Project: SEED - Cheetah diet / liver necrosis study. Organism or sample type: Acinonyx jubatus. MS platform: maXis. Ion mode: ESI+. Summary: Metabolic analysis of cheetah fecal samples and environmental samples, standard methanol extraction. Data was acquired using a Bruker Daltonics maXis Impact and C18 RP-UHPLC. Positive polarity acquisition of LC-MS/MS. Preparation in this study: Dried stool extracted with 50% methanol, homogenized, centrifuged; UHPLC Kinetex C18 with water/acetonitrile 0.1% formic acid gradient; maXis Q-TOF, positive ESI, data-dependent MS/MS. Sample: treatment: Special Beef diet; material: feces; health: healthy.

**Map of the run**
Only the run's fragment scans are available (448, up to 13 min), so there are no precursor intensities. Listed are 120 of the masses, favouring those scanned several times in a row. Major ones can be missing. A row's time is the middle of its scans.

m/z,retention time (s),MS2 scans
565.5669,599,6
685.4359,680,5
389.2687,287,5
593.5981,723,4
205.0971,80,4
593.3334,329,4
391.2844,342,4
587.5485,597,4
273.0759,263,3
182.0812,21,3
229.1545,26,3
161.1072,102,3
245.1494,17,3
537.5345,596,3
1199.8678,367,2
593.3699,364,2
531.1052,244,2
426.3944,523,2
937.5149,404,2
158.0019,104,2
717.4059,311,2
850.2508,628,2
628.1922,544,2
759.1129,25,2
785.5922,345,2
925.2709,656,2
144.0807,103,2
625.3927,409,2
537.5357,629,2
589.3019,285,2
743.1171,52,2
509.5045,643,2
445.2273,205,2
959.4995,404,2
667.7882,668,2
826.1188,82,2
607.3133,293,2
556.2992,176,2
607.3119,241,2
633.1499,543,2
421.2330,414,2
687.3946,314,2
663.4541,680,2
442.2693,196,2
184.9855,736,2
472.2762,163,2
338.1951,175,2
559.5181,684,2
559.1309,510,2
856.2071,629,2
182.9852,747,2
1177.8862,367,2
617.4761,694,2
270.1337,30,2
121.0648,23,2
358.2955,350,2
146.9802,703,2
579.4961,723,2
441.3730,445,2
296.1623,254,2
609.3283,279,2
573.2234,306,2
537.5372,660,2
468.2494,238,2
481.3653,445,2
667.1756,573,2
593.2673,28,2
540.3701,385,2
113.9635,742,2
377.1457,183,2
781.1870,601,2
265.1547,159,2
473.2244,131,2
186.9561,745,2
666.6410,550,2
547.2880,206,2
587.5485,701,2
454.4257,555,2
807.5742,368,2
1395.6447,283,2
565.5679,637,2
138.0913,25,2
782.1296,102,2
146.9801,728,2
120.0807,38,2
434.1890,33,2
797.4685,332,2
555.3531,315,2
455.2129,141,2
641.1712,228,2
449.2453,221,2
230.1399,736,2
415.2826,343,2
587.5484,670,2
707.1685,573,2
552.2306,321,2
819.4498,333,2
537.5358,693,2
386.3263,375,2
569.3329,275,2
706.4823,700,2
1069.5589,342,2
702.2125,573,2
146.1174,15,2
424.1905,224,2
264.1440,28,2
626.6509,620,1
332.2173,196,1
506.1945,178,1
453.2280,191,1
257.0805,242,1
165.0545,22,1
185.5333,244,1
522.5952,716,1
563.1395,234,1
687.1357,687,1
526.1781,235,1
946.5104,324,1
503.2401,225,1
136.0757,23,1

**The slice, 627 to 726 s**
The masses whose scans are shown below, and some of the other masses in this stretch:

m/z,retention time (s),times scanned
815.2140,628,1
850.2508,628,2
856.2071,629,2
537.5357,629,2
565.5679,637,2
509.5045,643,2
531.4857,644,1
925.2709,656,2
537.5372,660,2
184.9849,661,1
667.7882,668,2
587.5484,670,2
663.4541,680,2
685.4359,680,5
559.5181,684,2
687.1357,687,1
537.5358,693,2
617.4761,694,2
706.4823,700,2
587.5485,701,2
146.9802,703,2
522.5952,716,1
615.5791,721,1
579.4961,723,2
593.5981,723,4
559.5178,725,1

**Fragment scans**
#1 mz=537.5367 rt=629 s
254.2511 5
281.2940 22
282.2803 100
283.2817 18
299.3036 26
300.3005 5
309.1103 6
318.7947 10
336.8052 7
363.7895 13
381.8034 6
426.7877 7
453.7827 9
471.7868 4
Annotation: [M+H]+ of C34H68N2O2; a weak lead is N-[2-(hexadecanoylamino)ethyl]hexadecanamide, CCCCCCCCCCCCCCCC(=O)NCCNC(=O)CCCCCCCCCCCCCCC or something close to it. Likely class: Fatty Acyls.
Fragment ions: 282.2803 C18H36NO+

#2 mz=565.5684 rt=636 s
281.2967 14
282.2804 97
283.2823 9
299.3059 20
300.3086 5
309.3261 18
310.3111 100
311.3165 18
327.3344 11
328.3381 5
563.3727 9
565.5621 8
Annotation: Likely N-[2-(hexadecanoylamino)ethyl]octadecanamide, CCCCCCCCCCCCCCCCCC(=O)NCCNC(=O)CCCCCCCCCCCCCCC or a close isomer (C36H72N2O2, [M+H]+).

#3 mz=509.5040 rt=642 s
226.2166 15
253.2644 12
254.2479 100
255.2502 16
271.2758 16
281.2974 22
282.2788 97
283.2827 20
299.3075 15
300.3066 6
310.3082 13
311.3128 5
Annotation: [M+H]+ of C32H64N2O2; a weak lead is N-[2-(tetradecanoylamino)ethyl]hexadecanamide, CCCCCCCCCCCCCCCC(=O)NCCNC(=O)CCCCCCCCCCCCC or something close to it. Likely class: Fatty Acyls.
Fragment ions: 226.2166 C14H28NO+; 253.2644 C16H33N2+; 254.2479 C16H32NO+; 282.2788 C18H36NO+

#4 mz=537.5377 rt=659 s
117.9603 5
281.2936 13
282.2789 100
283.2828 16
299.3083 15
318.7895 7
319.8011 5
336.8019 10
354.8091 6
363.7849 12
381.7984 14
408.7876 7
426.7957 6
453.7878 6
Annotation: [M+H]+ of C34H68N2O2; a weak lead is N-[2-(hexadecanoylamino)ethyl]hexadecanamide, CCCCCCCCCCCCCCCC(=O)NCCNC(=O)CCCCCCCCCCCCCCC or something close to it. Likely class: Fatty Acyls.
Fragment ions: 282.2789 C18H36NO+

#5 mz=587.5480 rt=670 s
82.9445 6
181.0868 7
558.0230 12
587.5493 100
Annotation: Likely inorganic or metal-containing ion. A better scan would help confirm this.

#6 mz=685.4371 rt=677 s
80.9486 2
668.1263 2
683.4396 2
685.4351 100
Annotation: Composition C42H63NaO4P+; not identified further. This ion alone may not settle the call.

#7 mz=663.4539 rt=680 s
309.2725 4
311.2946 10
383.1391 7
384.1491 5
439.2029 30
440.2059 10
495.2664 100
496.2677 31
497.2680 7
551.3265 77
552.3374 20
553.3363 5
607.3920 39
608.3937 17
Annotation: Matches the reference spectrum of Tris(2,4-di-tert-butylphenyl)phosphate. Formula C42H63O4P, ion [M+H]+, structure CC(C)(C)c1ccc(OP(=O)(Oc2ccc(C(C)(C)C)cc2C(C)(C)C)Oc2ccc(C(C)(C)C)cc2C(C)(C)C)c(C(C)(C)C)c1. Compound class: Organic phosphoric acids and derivatives.
Fragment ions: 439.2029 C26H32O4P+; 495.2664 C30H40O4P+ loss of C12H24; 552.3374 C34H49O4P+•; 607.3920 C38H56O4P+ loss of C4H8

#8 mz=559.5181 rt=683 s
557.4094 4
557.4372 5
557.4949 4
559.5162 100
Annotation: Likely inorganic or metal-containing ion. A better scan would help confirm this.

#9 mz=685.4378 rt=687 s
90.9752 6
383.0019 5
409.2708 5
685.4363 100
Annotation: Elutes with scan 7, and the two masses fit one molecule, C42H63O4P, as [M+H]+ there and [M+Na]+ here. That would make the ion C42H63NaO4P+.

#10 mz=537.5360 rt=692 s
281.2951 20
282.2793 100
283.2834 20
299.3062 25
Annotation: [M+H]+ of C34H68N2O2; a weak lead is N-[2-(hexadecanoylamino)ethyl]hexadecanamide, CCCCCCCCCCCCCCCC(=O)NCCNC(=O)CCCCCCCCCCCCCCC or something close to it. Likely class: Fatty Acyls.
Fragment ions: 281.2951 C18H37N2+; 282.2793 C18H36NO+; 299.3062 C18H39N2O+

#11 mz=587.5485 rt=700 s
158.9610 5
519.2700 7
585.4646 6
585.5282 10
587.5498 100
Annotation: Likely inorganic or metal-containing ion. A better scan would help confirm this.

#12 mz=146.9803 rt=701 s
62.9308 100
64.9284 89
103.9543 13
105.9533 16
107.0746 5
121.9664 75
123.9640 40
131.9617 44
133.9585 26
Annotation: Likely inorganic or metal-containing ion.

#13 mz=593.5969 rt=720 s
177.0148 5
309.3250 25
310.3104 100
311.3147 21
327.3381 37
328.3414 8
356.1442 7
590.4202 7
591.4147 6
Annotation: Best ion formula, uncertain: C38H77N2O2+. This spectrum alone may not be enough to confirm it.
Fragment ions: 310.3104 C20H40NO+; 327.3381 C20H43N2O+
Candidates for C38H76N2O2 [M+H]+, with the chance of each: 32% CCCCCCCCCCCCCCCCCC(=O)NCCNC(=O)CCCCCCCCCCCCCCCCC; 68% not listed

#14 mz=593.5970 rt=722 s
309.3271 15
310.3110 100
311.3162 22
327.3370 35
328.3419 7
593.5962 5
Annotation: Likely CCCCCCCCCCCCCCCCCC(=O)NCCNC(=O)CCCCCCCCCCCCCCCCC or a close isomer (C38H76N2O2, [M+H]+). Likely class: Fatty Acyls.
Fragment ions: 309.3271 C20H41N2+; 310.3110 C20H40NO+; 327.3370 C20H43N2O+; 593.5962 C38H77N2O2+ precursor

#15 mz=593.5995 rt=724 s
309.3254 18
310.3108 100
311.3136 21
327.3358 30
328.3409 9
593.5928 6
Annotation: Likely CCCCCCCCCCCCCCCCCC(=O)NCCNC(=O)CCCCCCCCCCCCCCCCC or a close isomer (C38H76N2O2, [M+H]+).
Fragment ions: 309.3254 C20H41N2+; 310.3108 C20H40NO+; 593.5928 C38H77N2O2+ precursor

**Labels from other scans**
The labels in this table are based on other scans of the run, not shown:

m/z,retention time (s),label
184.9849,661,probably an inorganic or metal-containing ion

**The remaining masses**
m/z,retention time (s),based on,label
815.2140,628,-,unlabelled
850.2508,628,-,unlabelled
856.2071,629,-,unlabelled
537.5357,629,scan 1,"tentatively N-[2-(hexadecanoylamino)ethyl]hexadecanamide or an isomer, C34H68N2O2 [M+H]+, usually a lab contaminant"
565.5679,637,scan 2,"likely N-[2-(hexadecanoylamino)ethyl]octadecanamide or an isomer, C36H72N2O2 [M+H]+, usually a lab contaminant"
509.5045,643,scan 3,"tentatively N-[2-(tetradecanoylamino)ethyl]hexadecanamide or an isomer, C32H64N2O2 [M+H]+, usually a lab contaminant"
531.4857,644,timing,"probably [M+Na]+ of the molecule that gives 509.5045 (C32H64N2O2), usually a lab contaminant"
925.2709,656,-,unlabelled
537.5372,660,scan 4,"tentatively N-[2-(hexadecanoylamino)ethyl]hexadecanamide or an isomer, C34H68N2O2 [M+H]+, usually a lab contaminant"
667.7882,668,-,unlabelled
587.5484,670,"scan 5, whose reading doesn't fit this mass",unlabelled
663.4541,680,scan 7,"putatively Tris(2,4-di-tert-butylphenyl)phosphate, C42H63O4P [M+H]+, usually a lab contaminant"
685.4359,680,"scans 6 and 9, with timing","probably [M+Na]+ of the molecule that gives 663.4541 (putatively Tris(2,4-di-tert-butylphenyl)phosphate), usually a lab contaminant"
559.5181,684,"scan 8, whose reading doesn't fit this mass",unlabelled
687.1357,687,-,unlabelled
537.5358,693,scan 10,"tentatively N-[2-(hexadecanoylamino)ethyl]hexadecanamide or an isomer, C34H68N2O2 [M+H]+, usually a lab contaminant"
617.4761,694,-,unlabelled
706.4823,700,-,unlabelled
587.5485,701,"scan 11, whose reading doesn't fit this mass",unlabelled
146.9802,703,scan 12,probably an inorganic or metal-containing ion
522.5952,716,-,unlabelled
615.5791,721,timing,"probably [M+Na]+ of the molecule that gives 593.5981 (C38H76N2O2), usually a lab contaminant"
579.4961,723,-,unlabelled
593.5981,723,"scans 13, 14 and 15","likely CCCCCCCCCCCCCCCCCC(=O)NCCNC(=O)CCCCCCCCCCCCCCCCC or an isomer, C38H76N2O2 [M+H]+, usually a lab contaminant"
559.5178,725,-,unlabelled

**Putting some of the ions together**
- At 643 s, 2 masses probably come from one molecule, tentatively N-[2-(tetradecanoylamino)ethyl]hexadecanamide or an isomer (C32H64N2O2), usually a lab contaminant: 509.5045 [M+H]+ and 531.4857 [M+Na]+.
- At 680 s, 2 masses probably come from one molecule, putatively Tris(2,4-di-tert-butylphenyl)phosphate (C42H63O4P), usually a lab contaminant: 663.4541 [M+H]+ and 685.4359 [M+Na]+.
- At 723 s, 2 masses probably come from one molecule, likely CCCCCCCCCCCCCCCCCC(=O)NCCNC(=O)CCCCCCCCCCCCCCCCC or an isomer (C38H76N2O2), usually a lab contaminant: 593.5981 [M+H]+ and 615.5791 [M+Na]+.